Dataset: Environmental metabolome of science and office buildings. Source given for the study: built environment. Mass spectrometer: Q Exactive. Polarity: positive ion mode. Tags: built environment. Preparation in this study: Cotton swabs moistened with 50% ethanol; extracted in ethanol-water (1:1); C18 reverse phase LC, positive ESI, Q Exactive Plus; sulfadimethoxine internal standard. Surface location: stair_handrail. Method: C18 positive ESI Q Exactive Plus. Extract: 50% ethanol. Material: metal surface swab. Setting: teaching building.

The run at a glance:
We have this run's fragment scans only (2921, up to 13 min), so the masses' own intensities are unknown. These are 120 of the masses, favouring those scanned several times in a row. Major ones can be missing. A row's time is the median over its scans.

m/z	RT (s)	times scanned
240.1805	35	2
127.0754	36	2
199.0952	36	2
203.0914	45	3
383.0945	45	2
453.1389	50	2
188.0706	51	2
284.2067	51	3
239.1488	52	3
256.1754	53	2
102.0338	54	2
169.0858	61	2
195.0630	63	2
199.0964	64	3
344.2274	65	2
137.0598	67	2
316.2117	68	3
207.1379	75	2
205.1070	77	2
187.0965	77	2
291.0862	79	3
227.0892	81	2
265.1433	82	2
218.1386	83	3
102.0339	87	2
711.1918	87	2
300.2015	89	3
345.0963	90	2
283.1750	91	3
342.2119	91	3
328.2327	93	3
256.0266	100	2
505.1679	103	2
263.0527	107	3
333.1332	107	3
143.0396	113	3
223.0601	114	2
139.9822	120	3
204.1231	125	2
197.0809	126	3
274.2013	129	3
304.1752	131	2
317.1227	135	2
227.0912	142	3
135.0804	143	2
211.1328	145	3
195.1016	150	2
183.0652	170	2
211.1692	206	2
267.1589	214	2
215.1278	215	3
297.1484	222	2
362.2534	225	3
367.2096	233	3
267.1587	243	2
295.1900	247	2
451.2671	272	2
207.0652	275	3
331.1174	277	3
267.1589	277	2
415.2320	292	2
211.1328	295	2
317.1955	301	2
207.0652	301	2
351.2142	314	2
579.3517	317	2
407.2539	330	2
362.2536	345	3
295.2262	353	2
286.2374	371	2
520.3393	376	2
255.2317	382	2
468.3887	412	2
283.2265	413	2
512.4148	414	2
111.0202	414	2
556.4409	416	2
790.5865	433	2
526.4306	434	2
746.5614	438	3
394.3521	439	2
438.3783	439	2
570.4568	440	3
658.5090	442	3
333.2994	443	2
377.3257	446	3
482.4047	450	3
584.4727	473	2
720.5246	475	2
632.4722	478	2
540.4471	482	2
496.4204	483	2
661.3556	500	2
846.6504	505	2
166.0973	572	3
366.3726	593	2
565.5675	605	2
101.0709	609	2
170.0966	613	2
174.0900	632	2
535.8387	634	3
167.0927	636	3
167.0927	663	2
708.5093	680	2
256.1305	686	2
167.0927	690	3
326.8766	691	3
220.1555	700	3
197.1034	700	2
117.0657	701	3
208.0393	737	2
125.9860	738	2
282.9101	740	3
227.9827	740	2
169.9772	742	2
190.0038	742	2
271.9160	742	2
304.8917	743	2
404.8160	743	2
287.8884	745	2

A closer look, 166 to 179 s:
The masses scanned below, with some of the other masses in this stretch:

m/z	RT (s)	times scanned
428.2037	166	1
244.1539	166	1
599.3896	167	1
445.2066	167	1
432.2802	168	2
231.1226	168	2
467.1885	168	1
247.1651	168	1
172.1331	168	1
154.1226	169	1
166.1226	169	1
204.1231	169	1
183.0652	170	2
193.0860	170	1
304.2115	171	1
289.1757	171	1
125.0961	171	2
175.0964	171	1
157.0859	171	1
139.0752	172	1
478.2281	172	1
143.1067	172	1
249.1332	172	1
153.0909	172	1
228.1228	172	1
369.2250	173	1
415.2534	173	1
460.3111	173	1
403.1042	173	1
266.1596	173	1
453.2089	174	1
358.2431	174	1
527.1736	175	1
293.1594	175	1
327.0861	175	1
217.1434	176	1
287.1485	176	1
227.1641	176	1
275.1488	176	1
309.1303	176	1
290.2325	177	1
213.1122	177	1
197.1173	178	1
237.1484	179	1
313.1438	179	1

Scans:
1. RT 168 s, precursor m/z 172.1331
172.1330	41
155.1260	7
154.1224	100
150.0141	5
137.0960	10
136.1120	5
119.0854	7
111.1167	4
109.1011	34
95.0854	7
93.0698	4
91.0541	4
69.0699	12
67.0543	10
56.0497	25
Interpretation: Ion formula C9H18NO2+; adduct and structure open.
Assigned peaks:
- m/z 172.1330 C9H18NO2+ (precursor)
- m/z 154.1224 C9H16NO+ (loss of H2O)
- m/z 137.0960 C9H13O+ (loss of H2O + NH3)
- m/z 136.1120 C9H14N+ (loss of 2 H2O)
- m/z 119.0854 C9H11+ (loss of 2 H2O + NH3)
- m/z 111.1167 C8H15+ (loss of CH3NO2)
- m/z 109.1011 C8H13+ (loss of CH5NO2)
- m/z 95.0854 C7H11+ (loss of C2H7NO2)
- m/z 91.0541 C7H7+
- m/z 69.0699 C5H9+
- m/z 67.0543 C5H7+
- m/z 56.0497 C3H6N+

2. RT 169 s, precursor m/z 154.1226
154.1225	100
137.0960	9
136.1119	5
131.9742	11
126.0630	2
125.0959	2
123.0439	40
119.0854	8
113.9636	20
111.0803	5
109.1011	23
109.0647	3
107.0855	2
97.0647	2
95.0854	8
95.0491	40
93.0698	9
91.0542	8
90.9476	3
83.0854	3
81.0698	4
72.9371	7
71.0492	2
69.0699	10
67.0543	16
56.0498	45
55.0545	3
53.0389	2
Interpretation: Ion formula C9H16NO+; adduct and structure open.
Assigned peaks:
- m/z 154.1225 C9H16NO+ (precursor)
- m/z 137.0960 C9H13O+ (loss of NH3)
- m/z 136.1119 C9H14N+ (loss of H2O)
- m/z 125.0959 C8H13O+ (loss of CH3N)
- m/z 119.0854 C9H11+ (loss of H2O + NH3)
- m/z 111.0803 C7H11O+ (loss of C2H5N)
- m/z 109.1011 C8H13+ (loss of CH3NO)
- m/z 109.0647 C7H9O+ (loss of C2H7N)
- m/z 107.0855 C8H11+ (loss of CH5NO)
- m/z 97.0647 C6H9O+ (loss of C3H7N)
- m/z 95.0854 C7H11+ (loss of C2H5NO)
- m/z 95.0491 C6H7O+ (loss of C3H9N)
- m/z 93.0698 C7H9+ (loss of C2H7NO)
- m/z 91.0542 C7H7+
- m/z 83.0854 C6H11+ (loss of C3H5NO)
- m/z 81.0698 C6H9+ (loss of C3H7NO)
- m/z 71.0492 C4H7O+ (loss of C5H9N)
- m/z 69.0699 C5H9+ (loss of C4H7NO)
- m/z 67.0543 C5H7+ (loss of C4H9NO)
- m/z 56.0498 C3H6N+ (loss of C6H10O)
- m/z 55.0545 C4H7+ (loss of C5H9NO)
- m/z 53.0389 C4H5+

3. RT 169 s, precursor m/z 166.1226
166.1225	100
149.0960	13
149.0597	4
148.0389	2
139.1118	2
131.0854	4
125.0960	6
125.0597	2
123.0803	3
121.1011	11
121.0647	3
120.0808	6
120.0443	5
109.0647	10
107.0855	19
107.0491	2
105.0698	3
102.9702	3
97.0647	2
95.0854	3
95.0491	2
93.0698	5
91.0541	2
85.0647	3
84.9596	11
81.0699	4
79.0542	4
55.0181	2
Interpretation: Ion formula C10H16NO+; adduct and structure open.
Assigned peaks:
- m/z 166.1225 C10H16NO+ (precursor)
- m/z 149.0960 C10H13O+ (loss of NH3)
- m/z 139.1118 C9H15O+ (loss of HCN)
- m/z 131.0854 C10H11+ (loss of H2O + NH3)
- m/z 125.0960 C8H13O+ (loss of C2H3N)
- m/z 123.0803 C8H11O+ (loss of C2H5N)
- m/z 121.1011 C9H13+ (loss of CH3NO)
- m/z 121.0647 C8H9O+ (loss of C2H7N)
- m/z 120.0808 C8H10N+ (loss of C2H6O)
- m/z 109.0647 C7H9O+ (loss of C3H7N)
- m/z 107.0855 C8H11+ (loss of C2H5NO)
- m/z 107.0491 C7H7O+ (loss of C3H9N)
- m/z 105.0698 C8H9+ (loss of C2H7NO)
- m/z 97.0647 C6H9O+ (loss of C4H7N)
- m/z 95.0854 C7H11+ (loss of C3H5NO)
- m/z 95.0491 C6H7O+ (loss of C4H9N)
- m/z 93.0698 C7H9+ (loss of C3H7NO)
- m/z 91.0541 C7H7+ (loss of C3H9NO)
- m/z 85.0647 C5H9O+ (loss of C5H7N)
- m/z 81.0699 C6H9+ (loss of C4H7NO)
- m/z 79.0542 C6H7+ (loss of C4H9NO)
- m/z 55.0181 C3H3O+

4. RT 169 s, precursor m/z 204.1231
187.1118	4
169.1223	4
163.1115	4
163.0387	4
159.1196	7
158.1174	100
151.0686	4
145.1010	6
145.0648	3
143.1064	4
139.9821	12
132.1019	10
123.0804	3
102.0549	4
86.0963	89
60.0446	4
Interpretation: Ion formula C9H18NO4+; adduct and structure open. Likely class: Carboxylic acids and derivatives.
Assigned peaks:
- m/z 158.1174 C8H16NO2+ (loss of CH2O2)
- m/z 143.1064 C8H15O2+ (loss of CH3NO2)
- m/z 132.1019 C6H14NO2+ (loss of C3H4O2)
- m/z 102.0549 C4H8NO2+
- m/z 86.0963 C5H12N+
- m/z 60.0446 C2H6NO+

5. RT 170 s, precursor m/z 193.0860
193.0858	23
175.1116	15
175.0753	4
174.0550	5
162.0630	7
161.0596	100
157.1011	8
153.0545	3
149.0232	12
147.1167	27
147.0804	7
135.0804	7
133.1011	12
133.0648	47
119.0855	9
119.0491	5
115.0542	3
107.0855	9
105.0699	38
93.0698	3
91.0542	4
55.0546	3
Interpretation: Ion formula C11H13O3+; adduct and structure open.
Assigned peaks:
- m/z 193.0858 C11H13O3+ (precursor)
- m/z 161.0596 C10H9O2+ (loss of CH4O)
- m/z 149.0232 C8H5O3+ (loss of C3H8)
- m/z 147.0804 C10H11O+ (loss of CH2O2)
- m/z 135.0804 C9H11O+ (loss of C2H2O2)
- m/z 133.0648 C9H9O+ (loss of C2H4O2)
- m/z 119.0855 C9H11+ (loss of C2H2O3)
- m/z 119.0491 C8H7O+ (loss of C3H6O2)
- m/z 107.0855 C8H11+ (loss of C3H2O3)
- m/z 105.0699 C8H9+ (loss of C3H4O3)
- m/z 91.0542 C7H7+

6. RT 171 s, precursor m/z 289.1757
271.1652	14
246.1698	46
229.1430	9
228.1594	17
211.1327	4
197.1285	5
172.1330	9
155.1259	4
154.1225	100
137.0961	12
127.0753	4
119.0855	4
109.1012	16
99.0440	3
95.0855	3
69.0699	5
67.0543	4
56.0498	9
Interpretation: Likely formula C13H24N2O5 ([M+H]+, ion C13H25N2O5+).
Assigned peaks:
- m/z 271.1652 C13H23N2O4+ (loss of H2O)
- m/z 246.1698 C12H24NO4+ (loss of HNCO)
- m/z 229.1430 C12H21O4+ (loss of CH4N2O)
- m/z 228.1594 C12H22NO3+ (loss of CH3NO2)
- m/z 211.1327 C12H19O3+ (loss of CH6N2O2)
- m/z 197.1285 C10H17N2O2+ (loss of C3H8O3)
- m/z 172.1330 C9H18NO2+
- m/z 154.1225 C9H16NO+
- m/z 137.0961 C9H13O+
- m/z 127.0753 C7H11O2+
- m/z 119.0855 C9H11+
- m/z 109.1012 C8H13+
- m/z 69.0699 C5H9+
- m/z 67.0543 C5H7+
- m/z 56.0498 C3H6N+

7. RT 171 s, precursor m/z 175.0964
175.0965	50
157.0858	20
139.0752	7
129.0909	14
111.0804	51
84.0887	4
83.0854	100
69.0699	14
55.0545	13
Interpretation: Ion formula C8H15O4+; adduct and structure open. Likely class: Fatty Acyls. Possibly formed in the source.
Assigned peaks:
- m/z 175.0965 C8H15O4+ (precursor)
- m/z 157.0858 C8H13O3+ (loss of H2O)
- m/z 139.0752 C8H11O2+ (loss of 2 H2O)
- m/z 129.0909 C7H13O2+ (loss of CH2O2)
- m/z 111.0804 C7H11O+ (loss of CH2O2 + H2O)
- m/z 83.0854 C6H11+ (loss of C2H4O4)
- m/z 69.0699 C5H9+
- m/z 55.0545 C4H7+

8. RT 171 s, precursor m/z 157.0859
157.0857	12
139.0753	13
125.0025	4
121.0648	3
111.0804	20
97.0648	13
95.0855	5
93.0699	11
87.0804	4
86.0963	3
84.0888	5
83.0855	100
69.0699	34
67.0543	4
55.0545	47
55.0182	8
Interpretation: Ion formula C8H13O3+; adduct and structure open. Possibly formed in the source.
Assigned peaks:
- m/z 157.0857 C8H13O3+ (precursor)
- m/z 139.0753 C8H11O2+ (loss of H2O)
- m/z 111.0804 C7H11O+ (loss of CH2O2)
- m/z 97.0648 C6H9O+ (loss of C2H4O2)
- m/z 95.0855 C7H11+ (loss of CH2O3)
- m/z 93.0699 C7H9+ (loss of CH2O2 + H2O)
- m/z 87.0804 C5H11O+ (loss of C3H2O2)
- m/z 83.0855 C6H11+ (loss of C2H2O3)
- m/z 69.0699 C5H9+ (loss of C3H4O3)
- m/z 55.0545 C4H7+
- m/z 55.0182 C3H3O+

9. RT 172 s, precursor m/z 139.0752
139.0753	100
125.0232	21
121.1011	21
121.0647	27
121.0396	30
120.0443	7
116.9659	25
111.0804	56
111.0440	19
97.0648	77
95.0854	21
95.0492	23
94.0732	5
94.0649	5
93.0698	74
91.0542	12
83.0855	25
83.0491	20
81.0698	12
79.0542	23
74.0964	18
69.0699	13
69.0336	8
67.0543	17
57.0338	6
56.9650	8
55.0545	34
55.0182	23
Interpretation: Ion formula C8H11O2+; adduct and structure open.
Assigned peaks:
- m/z 139.0753 C8H11O2+ (precursor)
- m/z 121.0647 C8H9O+ (loss of H2O)
- m/z 111.0804 C7H11O+ (loss of CO)
- m/z 111.0440 C6H7O2+ (loss of C2H4)
- m/z 97.0648 C6H9O+ (loss of C2H2O)
- m/z 95.0854 C7H11+ (loss of CO2)
- m/z 95.0492 C6H7O+ (loss of C2H4O)
- m/z 93.0698 C7H9+ (loss of CH2O2)
- m/z 91.0542 C7H7+ (loss of CH4O2)
- m/z 83.0855 C6H11+ (loss of C2O2)
- m/z 83.0491 C5H7O+ (loss of C3H4O)
- m/z 81.0698 C6H9+ (loss of C2H2O2)
- m/z 79.0542 C6H7+ (loss of C2H4O2)
- m/z 69.0699 C5H9+ (loss of C3H2O2)
- m/z 69.0336 C4H5O+ (loss of C4H6O)
- m/z 67.0543 C5H7+ (loss of C3H4O2)
- m/z 57.0338 C3H5O+ (loss of C5H6O)
- m/z 55.0545 C4H7+ (loss of C4H4O2)
- m/z 55.0182 C3H3O+ (loss of C5H8O)

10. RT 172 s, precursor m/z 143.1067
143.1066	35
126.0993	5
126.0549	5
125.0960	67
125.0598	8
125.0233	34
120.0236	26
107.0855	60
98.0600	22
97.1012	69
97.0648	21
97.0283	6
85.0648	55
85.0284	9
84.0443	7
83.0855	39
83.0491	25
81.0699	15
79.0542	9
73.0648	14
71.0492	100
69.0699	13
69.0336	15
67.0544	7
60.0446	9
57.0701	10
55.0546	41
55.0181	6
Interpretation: Likely formula C8H14O2 ([M+H]+, ion C8H15O2+).
Assigned peaks:
- m/z 143.1066 C8H15O2+ (precursor)
- m/z 125.0960 C8H13O+ (loss of H2O)
- m/z 107.0855 C8H11+ (loss of 2 H2O)
- m/z 97.1012 C7H13+ (loss of CH2O2)
- m/z 97.0648 C6H9O+ (loss of C2H6O)
- m/z 85.0648 C5H9O+ (loss of C3H6O)
- m/z 85.0284 C4H5O2+ (loss of C4H10)
- m/z 83.0855 C6H11+ (loss of C2H4O2)
- m/z 83.0491 C5H7O+ (loss of C3H8O)
- m/z 81.0699 C6H9+ (loss of C2H6O2)
- m/z 79.0542 C6H7+
- m/z 73.0648 C4H9O+ (loss of C4H6O)
- m/z 71.0492 C4H7O+ (loss of C4H8O)
- m/z 69.0699 C5H9+ (loss of C3H6O2)
- m/z 69.0336 C4H5O+ (loss of C4H10O)
- m/z 67.0544 C5H7+ (loss of C3H8O2)
- m/z 57.0701 C4H9+ (loss of C4H6O2)
- m/z 55.0546 C4H7+ (loss of C4H8O2)
- m/z 55.0181 C3H3O+ (loss of C5H12O)

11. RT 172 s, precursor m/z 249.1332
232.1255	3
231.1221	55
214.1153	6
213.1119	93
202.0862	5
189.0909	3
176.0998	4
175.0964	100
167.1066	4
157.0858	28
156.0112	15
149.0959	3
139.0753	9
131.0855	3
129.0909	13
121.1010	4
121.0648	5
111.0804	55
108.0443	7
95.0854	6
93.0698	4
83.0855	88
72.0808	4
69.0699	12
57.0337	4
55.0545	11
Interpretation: A weak lead: MG 8:1;O2, C11H20O6, [M+H]+.
Assigned peaks:
- m/z 231.1221 C11H19O5+ (loss of H2O)
- m/z 213.1119 C11H17O4+ (loss of 2 H2O)
- m/z 175.0964 C8H15O4+ (loss of C3H6O2)
- m/z 167.1066 C10H15O2+
- m/z 157.0858 C8H13O3+ (loss of C3H8O3)
- m/z 139.0753 C8H11O2+
- m/z 129.0909 C7H13O2+
- m/z 121.0648 C8H9O+
- m/z 111.0804 C7H11O+
- m/z 95.0854 C7H11+
- m/z 93.0698 C7H9+
- m/z 83.0855 C6H11+
- m/z 69.0699 C5H9+
- m/z 55.0545 C4H7+

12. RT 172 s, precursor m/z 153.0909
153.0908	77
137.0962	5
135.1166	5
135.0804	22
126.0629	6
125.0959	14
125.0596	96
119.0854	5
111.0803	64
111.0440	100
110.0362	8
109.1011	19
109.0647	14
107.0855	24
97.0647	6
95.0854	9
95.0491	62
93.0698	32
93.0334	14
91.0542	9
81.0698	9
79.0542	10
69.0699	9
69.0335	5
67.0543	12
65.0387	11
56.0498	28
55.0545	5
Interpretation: Ion formula C9H13O2+; adduct and structure open.
Assigned peaks:
- m/z 153.0908 C9H13O2+ (precursor)
- m/z 135.0804 C9H11O+ (loss of H2O)
- m/z 125.0959 C8H13O+ (loss of CO)
- m/z 125.0596 C7H9O2+ (loss of C2H4)
- m/z 111.0803 C7H11O+ (loss of C2H2O)
- m/z 111.0440 C6H7O2+ (loss of C3H6)
- m/z 109.1011 C8H13+ (loss of CO2)
- m/z 109.0647 C7H9O+ (loss of C2H4O)
- m/z 107.0855 C8H11+ (loss of CH2O2)
- m/z 97.0647 C6H9O+ (loss of C3H4O)
- m/z 95.0854 C7H11+ (loss of C2H2O2)
- m/z 95.0491 C6H7O+ (loss of C3H6O)
- m/z 93.0698 C7H9+ (loss of C2H4O2)
- m/z 93.0334 C6H5O+ (loss of C3H8O)
- m/z 91.0542 C7H7+ (loss of C2H6O2)
- m/z 81.0698 C6H9+ (loss of C3H4O2)
- m/z 79.0542 C6H7+ (loss of C3H6O2)
- m/z 69.0699 C5H9+ (loss of C4H4O2)
- m/z 69.0335 C4H5O+ (loss of C5H8O)
- m/z 67.0543 C5H7+ (loss of C4H6O2)
- m/z 65.0387 C5H5+ (loss of C4H8O2)
- m/z 55.0545 C4H7+ (loss of C5H6O2)

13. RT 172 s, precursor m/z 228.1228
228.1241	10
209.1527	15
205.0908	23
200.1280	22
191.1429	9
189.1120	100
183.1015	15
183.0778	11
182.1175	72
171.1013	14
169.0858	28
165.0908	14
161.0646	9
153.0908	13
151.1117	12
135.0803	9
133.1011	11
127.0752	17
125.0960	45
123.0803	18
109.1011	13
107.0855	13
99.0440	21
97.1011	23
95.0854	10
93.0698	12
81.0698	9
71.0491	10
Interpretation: Ion formula C11H18NO4+; adduct and structure open.
Assigned peaks:
- m/z 228.1241 C11H18NO4+ (precursor)
- m/z 200.1280 C10H18NO3+ (loss of CO)
- m/z 189.1120 C9H17O4+ (loss of C2HN)
- m/z 183.1015 C10H15O3+ (loss of CH3NO)
- m/z 182.1175 C10H16NO2+ (loss of CH2O2)
- m/z 171.1013 C9H15O3+ (loss of C2H3NO)
- m/z 169.0858 C9H13O3+ (loss of C2H5NO)
- m/z 165.0908 C10H13O2+ (loss of CH5NO2)
- m/z 153.0908 C9H13O2+ (loss of C2H5NO2)
- m/z 151.1117 C10H15O+ (loss of CH3NO3)
- m/z 135.0803 C9H11O+ (loss of C2H7NO3)
- m/z 133.1011 C10H13+ (loss of CH5NO4)
- m/z 127.0752 C7H11O2+
- m/z 125.0960 C8H13O+
- m/z 123.0803 C8H11O+
- m/z 109.1011 C8H13+
- m/z 107.0855 C8H11+
- m/z 99.0440 C5H7O2+
- m/z 97.1011 C7H13+
- m/z 95.0854 C7H11+
- m/z 93.0698 C7H9+
- m/z 81.0698 C6H9+
- m/z 71.0491 C4H7O+
Possible structures for C11H19NO5 [M+H-H2O]+ (probability):
- 13% 9-(carboxymethylamino)-9-oxononanoic acid, O=C(O)CCCCCCCC(=O)NCC(=O)O (in silico)
- 87% none of these

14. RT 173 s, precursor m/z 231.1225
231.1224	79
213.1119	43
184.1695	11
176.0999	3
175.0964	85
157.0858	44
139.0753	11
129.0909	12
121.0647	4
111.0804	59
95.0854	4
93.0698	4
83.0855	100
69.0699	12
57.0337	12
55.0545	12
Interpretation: Elutes with scan 11, and the two masses fit one molecule, C11H20O6, as [M+H]+ there and [M+H-H2O]+ here. So this ion is probably C11H19O5+.
Assigned peaks:
- m/z 231.1224 C11H19O5+ (precursor)
- m/z 213.1119 C11H17O4+ (loss of H2O)
- m/z 175.0964 C8H15O4+ (loss of C3H4O)
- m/z 157.0858 C8H13O3+ (loss of C3H6O2)
- m/z 139.0753 C8H11O2+ (loss of C3H8O3)
- m/z 129.0909 C7H13O2+
- m/z 111.0804 C7H11O+
- m/z 95.0854 C7H11+
- m/z 93.0698 C7H9+
- m/z 83.0855 C6H11+
- m/z 69.0699 C5H9+
- m/z 57.0337 C3H5O+
- m/z 55.0545 C4H7+

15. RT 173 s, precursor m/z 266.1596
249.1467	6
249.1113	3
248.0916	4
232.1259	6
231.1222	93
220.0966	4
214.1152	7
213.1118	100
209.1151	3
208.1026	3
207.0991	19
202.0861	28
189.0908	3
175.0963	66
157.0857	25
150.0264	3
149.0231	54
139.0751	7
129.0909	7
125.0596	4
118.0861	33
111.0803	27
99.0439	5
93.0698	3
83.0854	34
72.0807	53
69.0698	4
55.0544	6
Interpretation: Comes out with scan 11, and the two masses fit one molecule, C11H20O6, as [M+H]+ there and [M+NH4]+ here. So this ion is probably C11H24NO6+.
Assigned peaks:
- m/z 231.1222 C11H19O5+ (loss of H2O + NH3)
- m/z 213.1118 C11H17O4+ (loss of 2 H2O + NH3)
- m/z 175.0963 C8H15O4+ (loss of C3H9NO2)
- m/z 157.0857 C8H13O3+
- m/z 139.0751 C8H11O2+
- m/z 129.0909 C7H13O2+
- m/z 111.0803 C7H11O+
- m/z 99.0439 C5H7O2+
- m/z 83.0854 C6H11+
- m/z 55.0544 C4H7+

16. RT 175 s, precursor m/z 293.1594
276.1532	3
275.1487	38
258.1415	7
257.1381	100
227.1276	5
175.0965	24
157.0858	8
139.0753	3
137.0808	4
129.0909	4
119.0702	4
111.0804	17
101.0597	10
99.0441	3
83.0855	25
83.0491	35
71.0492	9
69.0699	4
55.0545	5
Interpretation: Likely formula C13H24O7 ([M+H]+, ion C13H25O7+).
Assigned peaks:
- m/z 275.1487 C13H23O6+ (loss of H2O)
- m/z 257.1381 C13H21O5+ (loss of 2 H2O)
- m/z 227.1276 C12H19O4+
- m/z 175.0965 C8H15O4+
- m/z 157.0858 C8H13O3+
- m/z 119.0702 C5H11O3+
- m/z 111.0804 C7H11O+
- m/z 101.0597 C5H9O2+
- m/z 83.0855 C6H11+
- m/z 83.0491 C5H7O+
- m/z 71.0492 C4H7O+
- m/z 55.0545 C4H7+

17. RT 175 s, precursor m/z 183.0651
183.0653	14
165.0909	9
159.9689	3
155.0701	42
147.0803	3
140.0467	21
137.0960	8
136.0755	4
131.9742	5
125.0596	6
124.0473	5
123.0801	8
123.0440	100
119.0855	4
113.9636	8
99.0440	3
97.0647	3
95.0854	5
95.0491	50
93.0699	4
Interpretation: Likely formula C9H10O4 ([M+H]+, ion C9H11O4+).
Assigned peaks:
- m/z 183.0653 C9H11O4+ (precursor)
- m/z 155.0701 C8H11O3+ (loss of CO)
- m/z 140.0467 C7H8O3+•
- m/z 125.0596 C7H9O2+ (loss of C2H2O2)
- m/z 123.0440 C7H7O2+ (loss of C2H4O2)
- m/z 95.0854 C7H11+ (loss of C2O4)
- m/z 95.0491 C6H7O+ (loss of C3H4O3)
Possible structures for C9H10O4 [M+H]+ (probability):
- 29% Syringaldehyde, COc1cc(C=O)cc(OC)c1O
- 3% 5-hydroxy-2,4-dimethoxybenzaldehyde, COc1cc(OC)c(C=O)cc1O
- 3% 4-hydroxy-2,5-dimethoxybenzaldehyde, COc1cc(C=O)c(OC)cc1O
- 65% none of these

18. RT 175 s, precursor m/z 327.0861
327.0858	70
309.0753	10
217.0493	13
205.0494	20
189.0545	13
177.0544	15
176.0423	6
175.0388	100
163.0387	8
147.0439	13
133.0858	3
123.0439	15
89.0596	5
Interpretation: Ion formula C18H15O6+; adduct and structure open. Likely class: Flavonoids.
Assigned peaks:
- m/z 327.0858 C18H15O6+ (precursor)
- m/z 309.0753 C18H13O5+ (loss of H2O)
- m/z 217.0493 C12H9O4+
- m/z 205.0494 C11H9O4+
- m/z 189.0545 C11H9O3+
- m/z 177.0544 C10H9O3+
- m/z 175.0388 C10H7O3+
- m/z 163.0387 C9H7O3+
- m/z 147.0439 C9H7O2+
- m/z 123.0439 C7H7O2+

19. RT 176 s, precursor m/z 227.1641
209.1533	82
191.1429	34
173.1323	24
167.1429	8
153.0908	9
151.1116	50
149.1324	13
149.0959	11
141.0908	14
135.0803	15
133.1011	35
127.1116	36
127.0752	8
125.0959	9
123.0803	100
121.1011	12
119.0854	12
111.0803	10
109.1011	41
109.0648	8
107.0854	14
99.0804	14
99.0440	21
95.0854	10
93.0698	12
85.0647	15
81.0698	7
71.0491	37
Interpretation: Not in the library, but it fragments like 7-methylidene-10-oxo-4-propan-2-ylundec-5-enoic acid (C=C(C=CC(CCC(=O)O)C(C)C)CCC(C)=O) offset by -26.0157 = -C2H2. (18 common, 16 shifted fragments) Formula C13H22O3, [M+H]+. The link is tentative.
Assigned peaks:
- m/z 209.1533 C13H21O2+ (loss of H2O)
- m/z 191.1429 C13H19O+ (loss of 2 H2O)
- m/z 173.1323 C13H17+ (loss of 3 H2O)
- m/z 167.1429 C11H19O+ (loss of C2H4O2)
- m/z 153.0908 C9H13O2+ (loss of C4H10O)
- m/z 151.1116 C10H15O+ (loss of C3H8O2)
- m/z 149.1324 C11H17+ (loss of C2H6O3)
- m/z 149.0959 C10H13O+
- m/z 141.0908 C8H13O2+ (loss of C5H10O)
- m/z 133.1011 C10H13+
- m/z 127.1116 C8H15O+
- m/z 127.0752 C7H11O2+
- m/z 123.0803 C8H11O+
- m/z 121.1011 C9H13+
- m/z 119.0854 C9H11+
- m/z 111.0803 C7H11O+
- m/z 109.1011 C8H13+
- m/z 109.0648 C7H9O+
- m/z 107.0854 C8H11+
- m/z 99.0440 C5H7O2+
- m/z 95.0854 C7H11+
- m/z 93.0698 C7H9+
- m/z 85.0647 C5H9O+
- m/z 81.0698 C6H9+
- m/z 71.0491 C4H7O+

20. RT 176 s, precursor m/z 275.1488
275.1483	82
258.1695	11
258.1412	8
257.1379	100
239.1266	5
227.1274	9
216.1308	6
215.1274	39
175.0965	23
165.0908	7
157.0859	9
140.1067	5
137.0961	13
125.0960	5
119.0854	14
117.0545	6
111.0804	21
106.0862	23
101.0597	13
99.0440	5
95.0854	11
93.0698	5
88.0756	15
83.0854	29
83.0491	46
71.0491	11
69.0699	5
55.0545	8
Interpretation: Appears at about the same time as scan 16, and together they fit one molecule, C13H24O7, as [M+H]+ there and [M+H-H2O]+ here. So this ion is probably C13H23O6+.
Assigned peaks:
- m/z 275.1483 C13H23O6+ (precursor)
- m/z 257.1379 C13H21O5+ (loss of H2O)
- m/z 227.1274 C12H19O4+ (loss of CH4O2)
- m/z 215.1274 C11H19O4+ (loss of C2H4O2)
- m/z 175.0965 C8H15O4+
- m/z 165.0908 C10H13O2+
- m/z 157.0859 C8H13O3+
- m/z 137.0961 C9H13O+
- m/z 125.0960 C8H13O+
- m/z 119.0854 C9H11+
- m/z 117.0545 C5H9O3+
- m/z 111.0804 C7H11O+
- m/z 101.0597 C5H9O2+
- m/z 99.0440 C5H7O2+
- m/z 95.0854 C7H11+
- m/z 93.0698 C7H9+
- m/z 83.0854 C6H11+
- m/z 83.0491 C5H7O+
- m/z 71.0491 C4H7O+
- m/z 69.0699 C5H9+
- m/z 55.0545 C4H7+

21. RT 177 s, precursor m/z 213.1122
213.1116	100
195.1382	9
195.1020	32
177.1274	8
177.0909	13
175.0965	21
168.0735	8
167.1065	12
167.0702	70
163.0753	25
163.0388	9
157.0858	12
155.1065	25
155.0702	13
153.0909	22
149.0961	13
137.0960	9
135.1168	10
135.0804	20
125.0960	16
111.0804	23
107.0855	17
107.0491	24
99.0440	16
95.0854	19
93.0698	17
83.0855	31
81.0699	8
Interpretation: Ion formula C11H17O4+; adduct and structure open. Likely class: Phenols. Possibly formed in the source.
Assigned peaks:
- m/z 213.1116 C11H17O4+ (precursor)
- m/z 195.1020 C11H15O3+ (loss of H2O)
- m/z 177.0909 C11H13O2+ (loss of 2 H2O)
- m/z 175.0965 C8H15O4+ (loss of C3H2)
- m/z 167.1065 C10H15O2+ (loss of CH2O2)
- m/z 167.0702 C9H11O3+ (loss of C2H6O)
- m/z 163.0753 C10H11O2+
- m/z 157.0858 C8H13O3+ (loss of C3H4O)
- m/z 155.1065 C9H15O2+ (loss of C2H2O2)
- m/z 155.0702 C8H11O3+ (loss of C3H6O)
- m/z 153.0909 C9H13O2+ (loss of C2H4O2)
- m/z 149.0961 C10H13O+ (loss of CH2O2 + H2O)
- m/z 137.0960 C9H13O+ (loss of C2H4O3)
- m/z 135.1168 C10H15+ (loss of CH2O4)
- m/z 135.0804 C9H11O+ (loss of C2H6O3)
- m/z 125.0960 C8H13O+ (loss of C3H4O3)
- m/z 111.0804 C7H11O+
- m/z 107.0855 C8H11+
- m/z 107.0491 C7H7O+
- m/z 99.0440 C5H7O2+
- m/z 95.0854 C7H11+
- m/z 93.0698 C7H9+
- m/z 83.0855 C6H11+
- m/z 81.0699 C6H9+

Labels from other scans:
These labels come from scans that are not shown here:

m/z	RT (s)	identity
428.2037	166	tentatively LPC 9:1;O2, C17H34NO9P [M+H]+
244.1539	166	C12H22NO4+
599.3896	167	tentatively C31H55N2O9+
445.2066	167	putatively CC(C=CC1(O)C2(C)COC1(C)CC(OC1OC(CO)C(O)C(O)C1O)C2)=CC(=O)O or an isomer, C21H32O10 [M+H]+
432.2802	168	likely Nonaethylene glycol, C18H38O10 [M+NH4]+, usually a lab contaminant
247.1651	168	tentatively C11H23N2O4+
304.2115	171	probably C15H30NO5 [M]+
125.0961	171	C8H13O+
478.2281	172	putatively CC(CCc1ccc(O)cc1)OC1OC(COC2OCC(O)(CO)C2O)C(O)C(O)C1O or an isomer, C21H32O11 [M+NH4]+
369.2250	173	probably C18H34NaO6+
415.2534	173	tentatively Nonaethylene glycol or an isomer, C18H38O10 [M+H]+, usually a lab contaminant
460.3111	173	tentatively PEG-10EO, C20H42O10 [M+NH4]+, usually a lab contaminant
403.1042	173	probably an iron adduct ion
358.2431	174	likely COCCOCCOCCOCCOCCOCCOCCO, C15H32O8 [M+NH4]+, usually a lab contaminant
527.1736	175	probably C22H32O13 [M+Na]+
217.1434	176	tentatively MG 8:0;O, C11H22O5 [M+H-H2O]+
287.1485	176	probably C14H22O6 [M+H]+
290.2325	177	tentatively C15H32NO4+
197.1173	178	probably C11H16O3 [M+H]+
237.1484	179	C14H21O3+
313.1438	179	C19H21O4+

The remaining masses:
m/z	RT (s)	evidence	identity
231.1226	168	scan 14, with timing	probably [M+H-H2O]+ of the molecule that gives 249.1332 (tentatively MG 8:1;O2)
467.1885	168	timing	probably [M+Na]+ of the molecule that gives 445.2066 (C21H32O10)
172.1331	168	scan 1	C9H18NO2+
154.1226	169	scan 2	C9H16NO+
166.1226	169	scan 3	C10H16NO+
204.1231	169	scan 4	C9H18NO4+
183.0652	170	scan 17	probably C9H10O4 [M+H]+
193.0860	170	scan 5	C11H13O3+
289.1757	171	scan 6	probably C13H24N2O5 [M+H]+
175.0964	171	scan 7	C8H15O4+
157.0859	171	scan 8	C8H13O3+
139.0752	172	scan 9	C8H11O2+
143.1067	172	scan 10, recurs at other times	probably C8H14O2 [M+H]+ (perhaps background, or a peak's tail)
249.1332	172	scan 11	tentatively MG 8:1;O2, C11H20O6 [M+H]+
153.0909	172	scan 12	C9H13O2+
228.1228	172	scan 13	C11H18NO4+
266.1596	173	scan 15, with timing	probably [M+NH4]+ of the molecule that gives 249.1332 (tentatively MG 8:1;O2)
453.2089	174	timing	probably [M+K]+ of the molecule that gives 415.2534 (tentatively Nonaethylene glycol or an isomer), usually a lab contaminant
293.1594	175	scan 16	probably C13H24O7 [M+H]+
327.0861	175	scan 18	C18H15O6+
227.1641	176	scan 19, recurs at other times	probably C13H22O3 [M+H]+ (perhaps background, or a peak's tail)
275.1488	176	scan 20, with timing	probably [M+H-H2O]+ of the molecule that gives 293.1594 (C13H24O7)
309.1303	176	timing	probably [M+Na]+ of the molecule that gives 287.1485 (C14H22O6)
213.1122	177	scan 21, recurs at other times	C11H17O4+ (perhaps background, or a peak's tail)

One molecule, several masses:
- At 167 s, 2 masses probably come from one molecule, putatively CC(C=CC1(O)C2(C)COC1(C)CC(OC1OC(CO)C(O)C(O)C1O)C2)=CC(=O)O or an isomer (C21H32O10): 445.2066 [M+H]+ and 467.1885 [M+Na]+.
- At 172 s, 3 masses probably come from one molecule, tentatively MG 8:1;O2 (C11H20O6): 249.1332 [M+H]+, 266.1596 [M+NH4]+ and 231.1226 [M+H-H2O]+.
- At 173 s, 2 masses probably come from one molecule, tentatively Nonaethylene glycol or an isomer (C18H38O10), usually a lab contaminant: 415.2534 [M+H]+ and 453.2089 [M+K]+.
- At 175 s, 2 masses probably come from one molecule, C13H24O7: 293.1594 [M+H]+ and 275.1488 [M+H-H2O]+.
- At 176 s, 2 masses probably come from one molecule, C14H22O6: 287.1485 [M+H]+ and 309.1303 [M+Na]+.